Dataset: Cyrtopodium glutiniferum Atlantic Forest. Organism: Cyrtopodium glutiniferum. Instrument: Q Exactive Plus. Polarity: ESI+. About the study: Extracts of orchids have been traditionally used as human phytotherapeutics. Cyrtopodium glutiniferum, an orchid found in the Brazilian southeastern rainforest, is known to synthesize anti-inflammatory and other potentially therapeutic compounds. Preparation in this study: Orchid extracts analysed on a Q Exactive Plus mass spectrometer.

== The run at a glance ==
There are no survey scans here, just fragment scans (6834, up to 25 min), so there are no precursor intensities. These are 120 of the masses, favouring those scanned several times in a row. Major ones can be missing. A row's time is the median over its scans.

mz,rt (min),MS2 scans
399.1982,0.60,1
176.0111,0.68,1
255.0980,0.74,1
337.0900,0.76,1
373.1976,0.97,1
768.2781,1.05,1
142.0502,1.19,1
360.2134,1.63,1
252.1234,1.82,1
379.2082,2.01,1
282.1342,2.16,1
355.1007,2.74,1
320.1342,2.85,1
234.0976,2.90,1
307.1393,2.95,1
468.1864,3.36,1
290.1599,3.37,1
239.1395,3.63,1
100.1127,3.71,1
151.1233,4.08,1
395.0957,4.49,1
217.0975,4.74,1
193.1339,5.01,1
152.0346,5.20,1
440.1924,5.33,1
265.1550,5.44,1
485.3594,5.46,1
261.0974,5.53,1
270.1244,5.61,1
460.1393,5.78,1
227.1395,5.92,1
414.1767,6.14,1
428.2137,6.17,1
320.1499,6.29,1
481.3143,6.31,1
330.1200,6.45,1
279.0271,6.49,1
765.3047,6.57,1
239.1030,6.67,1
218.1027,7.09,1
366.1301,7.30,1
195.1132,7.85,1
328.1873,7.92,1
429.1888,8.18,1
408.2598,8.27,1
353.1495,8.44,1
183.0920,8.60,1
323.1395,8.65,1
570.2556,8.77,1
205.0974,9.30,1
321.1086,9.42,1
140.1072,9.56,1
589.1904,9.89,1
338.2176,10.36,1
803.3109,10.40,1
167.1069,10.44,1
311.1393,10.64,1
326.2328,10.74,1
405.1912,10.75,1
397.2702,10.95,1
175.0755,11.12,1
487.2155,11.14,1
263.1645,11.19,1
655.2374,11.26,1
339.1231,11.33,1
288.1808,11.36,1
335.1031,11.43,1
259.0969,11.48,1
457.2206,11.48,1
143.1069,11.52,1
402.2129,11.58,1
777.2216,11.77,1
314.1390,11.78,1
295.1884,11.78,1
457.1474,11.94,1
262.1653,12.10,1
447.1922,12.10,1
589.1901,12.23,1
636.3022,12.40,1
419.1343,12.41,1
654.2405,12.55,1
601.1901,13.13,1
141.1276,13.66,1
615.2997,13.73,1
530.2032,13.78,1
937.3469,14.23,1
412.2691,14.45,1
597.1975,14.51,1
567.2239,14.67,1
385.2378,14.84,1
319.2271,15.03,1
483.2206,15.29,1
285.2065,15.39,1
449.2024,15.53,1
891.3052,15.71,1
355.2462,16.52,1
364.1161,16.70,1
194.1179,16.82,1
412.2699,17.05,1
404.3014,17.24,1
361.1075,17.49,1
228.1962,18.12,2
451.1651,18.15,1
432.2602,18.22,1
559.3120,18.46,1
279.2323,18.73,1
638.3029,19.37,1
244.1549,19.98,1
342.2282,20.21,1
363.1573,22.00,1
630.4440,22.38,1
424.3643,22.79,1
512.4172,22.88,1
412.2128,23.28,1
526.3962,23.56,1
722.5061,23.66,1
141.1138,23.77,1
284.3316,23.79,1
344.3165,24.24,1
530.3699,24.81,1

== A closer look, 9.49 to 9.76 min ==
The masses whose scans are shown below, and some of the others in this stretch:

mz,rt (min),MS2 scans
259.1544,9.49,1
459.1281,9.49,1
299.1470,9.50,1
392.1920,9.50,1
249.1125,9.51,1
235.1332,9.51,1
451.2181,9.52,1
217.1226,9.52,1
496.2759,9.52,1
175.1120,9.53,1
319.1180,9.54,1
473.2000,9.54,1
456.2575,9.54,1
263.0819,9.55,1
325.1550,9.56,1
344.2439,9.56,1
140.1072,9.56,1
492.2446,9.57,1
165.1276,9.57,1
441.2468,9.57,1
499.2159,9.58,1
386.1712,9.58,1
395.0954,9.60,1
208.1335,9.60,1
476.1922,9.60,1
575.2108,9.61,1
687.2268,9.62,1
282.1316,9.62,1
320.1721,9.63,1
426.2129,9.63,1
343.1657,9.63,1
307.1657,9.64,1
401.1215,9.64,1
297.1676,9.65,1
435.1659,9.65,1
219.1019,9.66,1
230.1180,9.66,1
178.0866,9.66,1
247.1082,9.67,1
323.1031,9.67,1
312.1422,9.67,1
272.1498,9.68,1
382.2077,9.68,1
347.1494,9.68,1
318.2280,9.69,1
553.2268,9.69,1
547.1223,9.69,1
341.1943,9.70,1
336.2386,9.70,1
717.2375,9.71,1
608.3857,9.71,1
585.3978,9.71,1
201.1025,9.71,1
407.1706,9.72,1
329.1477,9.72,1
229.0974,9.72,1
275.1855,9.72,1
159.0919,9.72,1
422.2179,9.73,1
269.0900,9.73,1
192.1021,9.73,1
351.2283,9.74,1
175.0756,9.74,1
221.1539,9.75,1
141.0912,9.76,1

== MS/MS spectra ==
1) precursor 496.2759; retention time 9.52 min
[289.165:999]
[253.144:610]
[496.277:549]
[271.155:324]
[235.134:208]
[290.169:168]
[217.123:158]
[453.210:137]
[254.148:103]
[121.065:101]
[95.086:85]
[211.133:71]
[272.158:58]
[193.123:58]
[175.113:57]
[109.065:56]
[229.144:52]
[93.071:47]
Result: Ion C22H42NO11+, likely [M+NH4]+ of C22H38O11; structure open. Confidence 0.77.
Assigned peaks:
  496.277 C22H42NO11+ (precursor)
  289.165 C14H25O6+
  271.155 C14H23O5+
  253.144 C14H21O4+
  235.134 C14H19O3+
  229.144 C12H21O4+
  217.123 C14H17O2+
  211.133 C12H19O3+
  193.123 C12H17O2+
  175.113 C12H15O+
  121.065 C8H9O+
  109.065 C7H9O+
  95.086 C7H11+
  93.071 C7H9+

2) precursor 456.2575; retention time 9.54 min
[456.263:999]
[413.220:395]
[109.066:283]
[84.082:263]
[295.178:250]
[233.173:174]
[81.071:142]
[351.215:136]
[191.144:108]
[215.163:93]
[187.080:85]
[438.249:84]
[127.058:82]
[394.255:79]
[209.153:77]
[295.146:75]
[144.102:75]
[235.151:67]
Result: Mass differences fit H2O to 438.249. Small ions: 109.066 C7H9O+, 84.082 C5H10N+, 81.071 C6H9+.

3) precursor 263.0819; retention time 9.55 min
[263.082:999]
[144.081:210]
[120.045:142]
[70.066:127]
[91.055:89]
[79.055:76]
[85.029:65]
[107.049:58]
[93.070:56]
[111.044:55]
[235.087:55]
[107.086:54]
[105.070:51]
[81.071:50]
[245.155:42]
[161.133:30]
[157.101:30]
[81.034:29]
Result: Tentative composition C16H11N2O2+.

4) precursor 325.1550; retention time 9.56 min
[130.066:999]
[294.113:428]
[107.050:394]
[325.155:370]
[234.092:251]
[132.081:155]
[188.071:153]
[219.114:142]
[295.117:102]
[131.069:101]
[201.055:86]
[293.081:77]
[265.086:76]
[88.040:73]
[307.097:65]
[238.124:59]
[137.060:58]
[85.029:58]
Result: Ion C19H21N2O3+, likely [M+H]+ of C19H20N2O3; structure open. Confidence 0.82.
Assigned peaks:
  325.155 C19H21N2O3+ (precursor)
  294.113 C18H16NO3+
  238.124 C16H16NO+
  234.092 C16H12NO+
  219.114 C12H15N2O2+
  201.055 C12H9O3+
  188.071 C11H10NO2+
  137.060 C8H9O2+
  132.081 C9H10N+
  130.066 C9H8N+
  107.050 C7H7O+
  88.040 C3H6NO2+
  85.029 C4H5O2+

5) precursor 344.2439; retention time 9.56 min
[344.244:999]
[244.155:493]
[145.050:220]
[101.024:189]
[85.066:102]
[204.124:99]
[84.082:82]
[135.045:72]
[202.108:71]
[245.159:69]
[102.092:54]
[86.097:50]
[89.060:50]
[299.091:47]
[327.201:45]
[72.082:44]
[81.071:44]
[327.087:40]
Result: Ion C18H34NO5+, likely [M+H]+ of C18H33NO5; structure open. Confidence 0.81.
Assigned peaks:
  344.244 C18H34NO5+ (precursor)
  244.155 C12H22NO4+
  204.124 C9H18NO4+
  202.108 C9H16NO4+
  145.050 C6H9O4+
  135.045 C8H7O2+
  102.092 C5H12NO+
  101.024 C4H5O3+
  86.097 C5H12N+
  85.066 C5H9O+
  84.082 C5H10N+
  81.071 C6H9+
  72.082 C4H10N+

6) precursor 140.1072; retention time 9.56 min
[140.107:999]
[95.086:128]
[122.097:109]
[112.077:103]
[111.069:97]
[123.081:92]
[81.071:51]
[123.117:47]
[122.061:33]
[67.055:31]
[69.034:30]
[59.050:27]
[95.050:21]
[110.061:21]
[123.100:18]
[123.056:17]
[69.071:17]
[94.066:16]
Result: Ion formula C8H14NO+; adduct and structure open. Confidence 0.99.
Assigned peaks:
  140.107 C8H14NO+ (precursor)
  123.081 C8H11O+
  122.097 C8H12N+
  112.077 C6H10NO+
  110.061 C6H8NO+
  95.086 C7H11+
  95.050 C6H7O+
  94.066 C6H8N+
  81.071 C6H9+
  69.071 C5H9+
  69.034 C4H5O+
  67.055 C5H7+
  59.050 C3H7O+

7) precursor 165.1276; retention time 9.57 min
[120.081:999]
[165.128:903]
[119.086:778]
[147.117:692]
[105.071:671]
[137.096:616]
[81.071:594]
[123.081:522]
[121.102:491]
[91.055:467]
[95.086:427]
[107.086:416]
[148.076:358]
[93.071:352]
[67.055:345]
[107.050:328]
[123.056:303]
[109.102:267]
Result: Mass differences fit H2O to 147.117, C2H4 to 137.096, C3H6 to 123.081, C2H6O to 119.086. Small ions: 147.117 C11H15+, 137.096 C9H13O+, 123.081 C8H11O+, 121.102 C9H13+, 120.081 C8H10N+, 119.086 C9H11+, 109.102 C8H13+, 107.086 C8H11+, 107.050 C7H7O+, 105.071 C8H9+, 95.086 C7H11+, 93.071 C7H9+, 91.055 C7H7+, 81.071 C6H9+.

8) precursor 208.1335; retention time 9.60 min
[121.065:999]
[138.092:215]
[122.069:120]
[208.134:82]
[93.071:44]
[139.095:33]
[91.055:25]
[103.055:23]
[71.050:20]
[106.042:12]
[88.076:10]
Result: Ion formula C12H18NO2+; adduct and structure open. Confidence 1.00. Likely class: Phenols.
Assigned peaks:
  208.134 C12H18NO2+ (precursor)
  138.092 C8H12NO+
  121.065 C8H9O+
  93.071 C7H9+

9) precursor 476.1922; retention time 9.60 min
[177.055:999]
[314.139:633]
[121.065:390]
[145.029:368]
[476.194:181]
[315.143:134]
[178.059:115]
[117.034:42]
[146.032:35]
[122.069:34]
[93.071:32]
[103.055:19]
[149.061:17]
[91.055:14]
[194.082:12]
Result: Ion C24H30NO9+, likely [M+H]+ of C24H29NO9; structure open. Confidence 0.98. Likely class: Organooxygen compounds.
Possible structures for C24H29NO9 [M+H]+ (probability):
  COc1cc(C=CC(=O)NCCc2ccc(O)cc2)ccc1OC1OC(CO)C(O)C(O)C1O 47%
  N-feruloyl tyramine-4-O-glucoside, COc1cc(C=CC(=O)NCCc2ccc(OC3OC(CO)C(O)C(O)C3O)cc2)ccc1O 30%
  something else 23%
Assigned peaks:
  476.194 C24H30NO9+ (precursor)
  314.139 C18H20NO4+
  177.055 C10H9O3+
  145.029 C9H5O2+
  121.065 C8H9O+
  117.034 C8H5O+

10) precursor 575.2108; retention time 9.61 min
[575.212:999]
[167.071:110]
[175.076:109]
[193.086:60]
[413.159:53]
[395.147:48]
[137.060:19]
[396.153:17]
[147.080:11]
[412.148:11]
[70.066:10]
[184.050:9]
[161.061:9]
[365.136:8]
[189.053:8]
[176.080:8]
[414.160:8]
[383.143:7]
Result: Ion C27H36NaO12+, likely [M+Na]+ of C27H36O12; structure open. Confidence 0.99.
Assigned peaks:
  575.212 C27H36NaO12+ (precursor)
  413.159 C21H26NaO7+
  193.086 C11H13O3+
  189.053 C9H10NaO3+
  175.076 C11H11O2+
  167.071 C9H11O3+
  161.061 C10H9O2+
  137.060 C8H9O2+

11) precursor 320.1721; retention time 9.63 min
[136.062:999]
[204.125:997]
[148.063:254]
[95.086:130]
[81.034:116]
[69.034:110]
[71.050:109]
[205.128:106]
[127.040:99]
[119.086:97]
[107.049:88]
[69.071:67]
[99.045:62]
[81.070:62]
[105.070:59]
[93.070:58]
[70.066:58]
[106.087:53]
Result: Ion C15H22N5O3+, likely [M+H]+ of C15H21N5O3; structure open. Confidence 0.92.
Assigned peaks:
  204.125 C10H14N5+
  148.063 C6H6N5+
  136.062 C5H6N5+
  127.040 C6H7O3+
  119.086 C9H11+
  107.049 C7H7O+
  106.087 C4H12NO2+
  105.070 C8H9+
  99.045 C5H7O2+
  95.086 C7H11+
  93.070 C7H9+
  81.070 C6H9+
  81.034 C5H5O+
  71.050 C4H7O+
  70.066 C4H8N+
  69.071 C5H9+
  69.034 C4H5O+

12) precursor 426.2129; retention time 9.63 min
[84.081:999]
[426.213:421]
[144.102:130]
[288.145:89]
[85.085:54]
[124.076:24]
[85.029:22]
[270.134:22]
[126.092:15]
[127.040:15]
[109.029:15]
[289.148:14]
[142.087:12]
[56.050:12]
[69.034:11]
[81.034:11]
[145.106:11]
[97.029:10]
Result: Ion C21H32NO8+, likely [M+H]+ of C21H31NO8; structure open. Confidence 0.91.
Assigned peaks:
  426.213 C21H32NO8+ (precursor)
  288.145 C13H22NO6+
  144.102 C7H14NO2+
  84.081 C5H10N+

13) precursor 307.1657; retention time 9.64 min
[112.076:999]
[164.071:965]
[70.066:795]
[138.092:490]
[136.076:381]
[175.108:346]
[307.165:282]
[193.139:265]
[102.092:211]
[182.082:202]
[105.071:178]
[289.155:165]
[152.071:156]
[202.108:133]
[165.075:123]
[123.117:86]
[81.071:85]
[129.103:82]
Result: Ion formula C16H23N2O4+; adduct and structure open. Confidence 0.97. Likely class: Carboxylic acids and derivatives.
Assigned peaks:
  307.165 C16H23N2O4+ (precursor)
  202.108 C9H16NO4+
  182.082 C9H12NO3+
  175.108 C7H15N2O3+
  164.071 C9H10NO2+
  152.071 C8H10NO2+
  138.092 C8H12NO+
  136.076 C8H10NO+
  129.103 C6H13N2O+
  123.117 C9H15+
  112.076 C6H10NO+
  105.071 C8H9+
  102.092 C5H12NO+
  81.071 C6H9+
  70.066 C4H8N+

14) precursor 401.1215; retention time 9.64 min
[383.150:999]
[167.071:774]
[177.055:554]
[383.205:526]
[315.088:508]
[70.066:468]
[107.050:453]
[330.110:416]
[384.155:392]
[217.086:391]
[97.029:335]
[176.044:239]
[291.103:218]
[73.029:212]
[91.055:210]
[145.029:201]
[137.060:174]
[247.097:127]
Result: Small ions: 137.060 C8H9O2+, 107.050 C7H7O+, 97.029 C5H5O2+, 91.055 C7H7+, 73.029 C3H5O2+, 70.066 C4H8N+.

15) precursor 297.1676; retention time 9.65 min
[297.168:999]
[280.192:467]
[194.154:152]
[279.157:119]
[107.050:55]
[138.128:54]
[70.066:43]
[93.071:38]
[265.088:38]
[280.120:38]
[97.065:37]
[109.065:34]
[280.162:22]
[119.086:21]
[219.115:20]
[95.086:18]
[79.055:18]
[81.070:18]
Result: Ion formula C14H26NaO5+; adduct and structure open. Another ion of the same compound would help confirm this.

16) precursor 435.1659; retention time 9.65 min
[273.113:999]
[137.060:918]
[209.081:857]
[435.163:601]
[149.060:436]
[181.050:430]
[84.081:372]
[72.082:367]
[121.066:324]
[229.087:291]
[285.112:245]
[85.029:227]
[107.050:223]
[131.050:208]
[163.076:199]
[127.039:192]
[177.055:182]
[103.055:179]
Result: Candidate ion formulas, none certain: C23H23N4O5+, score 0.08. Mass differences fit C6H10O5 to 273.113. Small ions: 127.039 C6H7O3+, 121.066 C8H9O+, 107.050 C7H7O+, 103.055 C8H7+, 85.029 C4H5O2+, 84.081 C5H10N+, 72.082 C4H10N+.

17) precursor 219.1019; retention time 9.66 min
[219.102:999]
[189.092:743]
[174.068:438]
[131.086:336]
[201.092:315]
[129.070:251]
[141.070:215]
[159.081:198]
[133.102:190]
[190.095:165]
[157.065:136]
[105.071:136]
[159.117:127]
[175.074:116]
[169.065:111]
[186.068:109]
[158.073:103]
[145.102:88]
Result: Ion formula C13H15O3+; adduct and structure open. Confidence 1.00.
Assigned peaks:
  219.102 C13H15O3+ (precursor)
  201.092 C13H13O2+
  189.092 C12H13O2+
  186.068 C12H10O2+•
  174.068 C11H10O2+•
  169.065 C12H9O+
  159.081 C11H11O+
  158.073 C11H10O+•
  157.065 C11H9O+
  145.102 C11H13+
  141.070 C11H9+
  133.102 C10H13+
  131.086 C10H11+
  129.070 C10H9+
  105.071 C8H9+

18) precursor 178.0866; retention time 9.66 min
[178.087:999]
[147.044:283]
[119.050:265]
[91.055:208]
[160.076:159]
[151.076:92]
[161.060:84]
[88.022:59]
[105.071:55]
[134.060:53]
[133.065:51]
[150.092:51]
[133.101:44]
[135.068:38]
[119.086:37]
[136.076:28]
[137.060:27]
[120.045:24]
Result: Ion formula C10H12NO2+; adduct and structure open. Confidence 0.99.
Assigned peaks:
  178.087 C10H12NO2+ (precursor)
  161.060 C10H9O2+
  160.076 C10H10NO+
  151.076 C9H11O2+
  150.092 C9H12NO+
  147.044 C9H7O2+
  137.060 C8H9O2+
  136.076 C8H10NO+
  135.068 C8H9NO+•
  134.060 C8H8NO+
  133.065 C9H9O+
  120.045 C7H6NO+
  119.086 C9H11+
  119.050 C8H7O+
  105.071 C8H9+
  91.055 C7H7+

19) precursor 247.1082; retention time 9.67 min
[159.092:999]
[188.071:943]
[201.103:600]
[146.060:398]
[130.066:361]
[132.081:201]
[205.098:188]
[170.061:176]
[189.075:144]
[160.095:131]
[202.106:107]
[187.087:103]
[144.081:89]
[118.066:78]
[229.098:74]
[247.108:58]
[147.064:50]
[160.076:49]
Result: Neutral formula C13H14N2O3 ([M+H]+); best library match N-Acetyltryptophan, SMILES CC(=O)NC(Cc1c[nH]c2ccccc12)C(=O)O. Stereochemistry is not determined. Compound class: Organic acids and derivatives > Carboxylic acids and derivatives.
Assigned peaks:
  247.108 C13H15N2O3+ (precursor)
  229.098 C13H13N2O2+
  205.098 C11H13N2O2+
  201.103 C12H13N2O+
  188.071 C11H10NO2+ (*C(Cc1c[nH]c2ccccc12)C(=O)O)
  187.087 C11H11N2O+
  170.061 C11H8NO+
  160.076 C10H10NO+
  159.092 C10H11N2+ tryptophan immonium
  146.060 C9H8NO+
  144.081 C10H10N+
  132.081 C9H10N+ (*Cc1c[nH]c2ccccc12)
  130.066 C9H8N+ indolylmethyl (quinolinium)
  118.066 C8H8N+ (*c1c[nH]c2ccccc12)

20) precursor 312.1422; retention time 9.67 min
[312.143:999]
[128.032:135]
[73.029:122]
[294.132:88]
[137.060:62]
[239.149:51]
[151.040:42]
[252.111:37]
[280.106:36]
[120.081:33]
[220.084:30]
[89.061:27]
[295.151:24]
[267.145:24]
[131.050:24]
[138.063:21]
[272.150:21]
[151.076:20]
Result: Ion C13H23NNaO6+, likely [M+Na]+ of C13H23NO6; structure open. Confidence 0.95.
Possible structures for C13H23NO6 [M+Na]+ (probability):
  O=C(O)CCCCCCCCC(=O)NC(CO)C(=O)O (in silico) 18%
  something else 82%
Assigned peaks:
  312.143 C13H23NNaO6+ (precursor)
  294.132 C13H21NNaO5+
  272.150 C13H22NO5+
  151.076 C9H11O2+
  151.040 C8H7O3+
  137.060 C8H9O2+
  131.050 C9H7O+
  128.032 C3H7NNaO3+
  120.081 C8H10N+
  89.061 C4H9O2+
  73.029 C3H5O2+

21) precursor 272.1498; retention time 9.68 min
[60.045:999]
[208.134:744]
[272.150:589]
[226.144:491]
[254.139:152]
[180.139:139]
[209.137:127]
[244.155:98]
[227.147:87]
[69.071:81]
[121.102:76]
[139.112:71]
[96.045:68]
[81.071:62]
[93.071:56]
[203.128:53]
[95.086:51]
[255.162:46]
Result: Ion formula C13H22NO5+; adduct and structure open. Confidence 0.99.
Assigned peaks:
  272.150 C13H22NO5+ (precursor)
  254.139 C13H20NO4+
  244.155 C12H22NO4+
  226.144 C12H20NO3+
  208.134 C12H18NO2+
  203.128 C10H19O4+
  180.139 C11H18NO+
  139.112 C9H15O+
  121.102 C9H13+
  96.045 C5H6NO+
  95.086 C7H11+
  93.071 C7H9+
  81.071 C6H9+
  69.071 C5H9+
  60.045 C2H6NO+

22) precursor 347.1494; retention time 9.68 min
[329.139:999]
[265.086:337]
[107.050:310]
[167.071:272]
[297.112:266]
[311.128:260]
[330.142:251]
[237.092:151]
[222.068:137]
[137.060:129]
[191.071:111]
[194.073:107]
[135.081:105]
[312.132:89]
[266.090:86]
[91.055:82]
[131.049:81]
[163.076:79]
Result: Ion C19H23O6+, likely [M+H]+ of C19H22O6; structure open. Confidence 0.95.
Assigned peaks:
  329.139 C19H21O5+
  265.086 C17H13O3+
  237.092 C16H13O2+
  194.073 C14H10O+•
  191.071 C11H11O3+
  167.071 C9H11O3+
  163.076 C10H11O2+
  137.060 C8H9O2+
  135.081 C9H11O+
  131.049 C9H7O+
  107.050 C7H7O+
  91.055 C7H7+

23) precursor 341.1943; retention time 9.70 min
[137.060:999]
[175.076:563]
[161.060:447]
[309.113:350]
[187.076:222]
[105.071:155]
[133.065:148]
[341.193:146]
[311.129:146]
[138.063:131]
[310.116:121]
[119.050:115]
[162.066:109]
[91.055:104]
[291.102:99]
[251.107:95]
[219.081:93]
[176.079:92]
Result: Ion formula C16H30NaO6+; adduct and structure open. Another ion of the same compound would help confirm this. Confidence 0.93.
Assigned peaks:
  341.193 C16H30NaO6+ (precursor)
  175.076 C11H11O2+
  161.060 C10H9O2+
  137.060 C8H9O2+
  133.065 C9H9O+
  119.050 C8H7O+
  105.071 C8H9+
  91.055 C7H7+

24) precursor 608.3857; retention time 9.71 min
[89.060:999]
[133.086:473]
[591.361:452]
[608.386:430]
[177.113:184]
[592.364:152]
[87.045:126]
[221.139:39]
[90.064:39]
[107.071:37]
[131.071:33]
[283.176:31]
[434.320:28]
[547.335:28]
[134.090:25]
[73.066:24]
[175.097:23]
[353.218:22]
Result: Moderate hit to HO-PEG13-OH, OCCOCCOCCOCCOCCOCCOCCOCCOCCOCCOCCOCCOCCO; C26H54O14 as [M+NH4]+. The formula is firmer than the structure.
Assigned peaks:
  608.386 C26H58NO14+ (precursor)
  221.139 C10H21O5+
  177.113 C8H17O4+
  133.086 C6H13O3+
  89.060 C4H9O2+
  87.045 C4H7O2+
  73.066 C4H9O+

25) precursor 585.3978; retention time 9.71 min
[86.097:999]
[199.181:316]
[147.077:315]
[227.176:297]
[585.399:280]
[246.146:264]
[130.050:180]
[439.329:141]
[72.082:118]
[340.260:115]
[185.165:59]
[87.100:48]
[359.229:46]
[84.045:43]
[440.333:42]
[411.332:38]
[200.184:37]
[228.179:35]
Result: Ion C28H53N6O7+, likely [M+H]+ of C28H52N6O7; structure open. Confidence 1.00. Likely class: Carboxylic acids and derivatives.
Assigned peaks:
  585.399 C28H53N6O7+ (precursor)
  439.329 C23H43N4O4+
  246.146 C10H20N3O4+
  227.176 C12H23N2O2+
  199.181 C11H23N2O+
  185.165 C10H21N2O+
  147.077 C5H11N2O3+
  130.050 C5H8NO3+
  86.097 C5H12N+
  84.045 C4H6NO+
  72.082 C4H10N+

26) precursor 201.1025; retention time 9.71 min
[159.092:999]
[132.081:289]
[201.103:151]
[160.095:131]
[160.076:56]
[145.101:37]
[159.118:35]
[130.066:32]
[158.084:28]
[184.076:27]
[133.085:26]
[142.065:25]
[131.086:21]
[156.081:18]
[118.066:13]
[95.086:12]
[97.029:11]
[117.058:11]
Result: Ion formula C12H13N2O+; adduct and structure open. Confidence 0.99.
Assigned peaks:
  201.103 C12H13N2O+ (precursor)
  160.076 C10H10NO+
  159.092 C10H11N2+
  132.081 C9H10N+

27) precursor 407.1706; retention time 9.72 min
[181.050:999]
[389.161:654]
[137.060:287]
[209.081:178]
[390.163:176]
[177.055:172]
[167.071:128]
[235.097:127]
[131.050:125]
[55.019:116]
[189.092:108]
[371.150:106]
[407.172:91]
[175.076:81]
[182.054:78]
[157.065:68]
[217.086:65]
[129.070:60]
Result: Ion C21H27O8+, likely [M+H]+ of C21H26O8; structure open. Confidence 1.00. Likely class: Dibenzylbutane lignans.
Possible structures for C21H26O8 [M+H]+ (probability):
  COc1cc(CC(CO)C(CO)C(=O)c2cc(OC)c(O)c(OC)c2)ccc1O (in silico) 18%
  something else 82%
Assigned peaks:
  407.172 C21H27O8+ (precursor)
  389.161 C21H25O7+
  371.150 C21H23O6+
  235.097 C13H15O4+
  217.086 C13H13O3+
  209.081 C11H13O4+
  189.092 C12H13O2+
  181.050 C9H9O4+
  177.055 C10H9O3+
  175.076 C11H11O2+
  167.071 C9H11O3+
  157.065 C11H9O+
  137.060 C8H9O2+
  131.050 C9H7O+
  129.070 C10H9+
  55.019 C3H3O+

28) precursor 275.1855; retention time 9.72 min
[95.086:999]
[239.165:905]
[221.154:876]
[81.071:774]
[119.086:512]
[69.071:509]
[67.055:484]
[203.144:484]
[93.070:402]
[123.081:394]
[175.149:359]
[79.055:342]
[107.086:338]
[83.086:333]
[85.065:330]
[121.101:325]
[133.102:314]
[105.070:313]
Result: Ion C14H27O5+, likely [M+H]+ of C14H26O5; structure open. Confidence 0.87.
Assigned peaks:
  239.165 C14H23O3+
  221.154 C14H21O2+
  203.144 C14H19O+
  175.149 C13H19+
  133.102 C10H13+
  123.081 C8H11O+
  121.101 C9H13+
  119.086 C9H11+
  107.086 C8H11+
  105.070 C8H9+
  95.086 C7H11+
  93.070 C7H9+
  85.065 C5H9O+
  83.086 C6H11+
  81.071 C6H9+
  79.055 C6H7+
  69.071 C5H9+
  67.055 C5H7+

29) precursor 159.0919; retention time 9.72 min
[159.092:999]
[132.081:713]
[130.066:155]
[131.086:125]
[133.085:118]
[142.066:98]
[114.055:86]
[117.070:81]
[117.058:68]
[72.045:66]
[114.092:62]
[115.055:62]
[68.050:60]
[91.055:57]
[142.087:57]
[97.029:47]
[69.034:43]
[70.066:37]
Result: Ion formula C10H11N2+; adduct and structure open. Confidence 1.00.
Assigned peaks:
  159.092 C10H11N2+ (precursor)
  142.066 C10H8N+
  132.081 C9H10N+
  130.066 C9H8N+
  117.070 C9H9+
  115.055 C9H7+
  91.055 C7H7+
  70.066 C4H8N+
  68.050 C4H6N+

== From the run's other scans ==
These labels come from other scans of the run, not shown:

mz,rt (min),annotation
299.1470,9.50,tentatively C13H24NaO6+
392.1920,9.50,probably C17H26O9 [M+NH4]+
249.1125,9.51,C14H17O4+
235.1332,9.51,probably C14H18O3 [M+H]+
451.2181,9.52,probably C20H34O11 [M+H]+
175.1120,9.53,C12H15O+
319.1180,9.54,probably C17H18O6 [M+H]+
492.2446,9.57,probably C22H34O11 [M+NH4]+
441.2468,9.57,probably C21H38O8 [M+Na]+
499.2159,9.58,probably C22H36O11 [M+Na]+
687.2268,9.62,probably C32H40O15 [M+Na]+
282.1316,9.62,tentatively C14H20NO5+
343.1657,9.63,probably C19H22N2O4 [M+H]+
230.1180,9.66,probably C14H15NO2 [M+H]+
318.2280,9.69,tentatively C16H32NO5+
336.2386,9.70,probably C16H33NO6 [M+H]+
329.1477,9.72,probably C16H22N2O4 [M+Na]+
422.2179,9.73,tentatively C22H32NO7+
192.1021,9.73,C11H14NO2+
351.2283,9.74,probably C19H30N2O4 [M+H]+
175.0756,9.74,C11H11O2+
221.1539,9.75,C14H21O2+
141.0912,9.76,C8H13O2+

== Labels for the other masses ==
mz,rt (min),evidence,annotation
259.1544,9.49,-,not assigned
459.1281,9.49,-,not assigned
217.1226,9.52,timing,probably [M+H-H2O]+ of the molecule that gives 235.1332 (C14H18O3)
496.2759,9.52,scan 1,probably C22H38O11 [M+NH4]+
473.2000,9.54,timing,probably [M+Na]+ of the molecule that gives 451.2181 (C20H34O11)
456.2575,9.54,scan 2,not assigned
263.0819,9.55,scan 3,tentatively C16H11N2O2+
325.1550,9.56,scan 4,probably C19H20N2O3 [M+H]+
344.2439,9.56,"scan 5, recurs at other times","probably C18H33NO5 [M+H]+ (perhaps background, or a peak's tail)"
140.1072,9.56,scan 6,C8H14NO+
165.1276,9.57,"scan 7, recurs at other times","not assigned (perhaps background, or a peak's tail)"
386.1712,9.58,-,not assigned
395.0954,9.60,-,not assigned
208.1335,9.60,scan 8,C12H18NO2+
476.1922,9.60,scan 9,probably C24H29NO9 [M+H]+
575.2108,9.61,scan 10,probably C27H36O12 [M+Na]+
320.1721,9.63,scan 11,probably C15H21N5O3 [M+H]+
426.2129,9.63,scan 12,probably C21H31NO8 [M+H]+
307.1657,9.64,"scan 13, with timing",probably [M+H]+ of the molecule that gives 329.1477 (C16H22N2O4)
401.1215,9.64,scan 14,not assigned
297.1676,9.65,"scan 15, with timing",probably [M+Na]+ of the molecule that gives 275.1855 (C14H26O5)
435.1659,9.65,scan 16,not assigned
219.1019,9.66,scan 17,C13H15O3+
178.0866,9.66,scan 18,C10H12NO2+
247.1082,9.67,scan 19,"putatively N-Acetyltryptophan, C13H14N2O3 [M+H]+"
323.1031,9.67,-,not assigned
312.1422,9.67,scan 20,probably C13H23NO6 [M+Na]+
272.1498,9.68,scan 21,C13H22NO5+
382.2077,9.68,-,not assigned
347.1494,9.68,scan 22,probably C19H22O6 [M+H]+
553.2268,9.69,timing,probably [M+H]+ of the molecule that gives 575.2108 (C27H36O12)
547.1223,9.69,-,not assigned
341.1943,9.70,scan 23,probably C16H30NaO6+
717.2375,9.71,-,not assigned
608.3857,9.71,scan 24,"tentatively HO-PEG13-OH or an isomer, C26H54O14 [M+NH4]+, usually a lab contaminant"
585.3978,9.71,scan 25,probably C28H52N6O7 [M+H]+
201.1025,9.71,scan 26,C12H13N2O+
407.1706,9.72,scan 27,probably C21H26O8 [M+H]+
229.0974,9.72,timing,probably [M+H-H2O]+ of the molecule that gives 247.1082 (putatively N-Acetyltryptophan)
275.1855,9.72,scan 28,probably C14H26O5 [M+H]+
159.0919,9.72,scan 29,C10H11N2+
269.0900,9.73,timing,probably [M+Na]+ of the molecule that gives 247.1082 (putatively N-Acetyltryptophan)

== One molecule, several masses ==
- At 9.51 min, 2 masses probably come from one molecule, C14H18O3: 235.1332 [M+H]+ and 217.1226 [M+H-H2O]+.
- At 9.52 min, 2 masses probably come from one molecule, C20H34O11: 451.2181 [M+H]+ and 473.2000 [M+Na]+.
- At 9.61 min, 2 masses probably come from one molecule, C27H36O12: 575.2108 [M+Na]+ and 553.2268 [M+H]+.
- At 9.67 min, 3 masses probably come from one molecule, putatively N-Acetyltryptophan (C13H14N2O3): 247.1082 [M+H]+, 269.0900 [M+Na]+ and 229.0974 [M+H-H2O]+.
- At 9.72 min, 2 masses probably come from one molecule, C16H22N2O4: 329.1477 [M+Na]+ and 307.1657 [M+H]+.
- At 9.72 min, 2 masses probably come from one molecule, C14H26O5: 275.1855 [M+H]+ and 297.1676 [M+Na]+.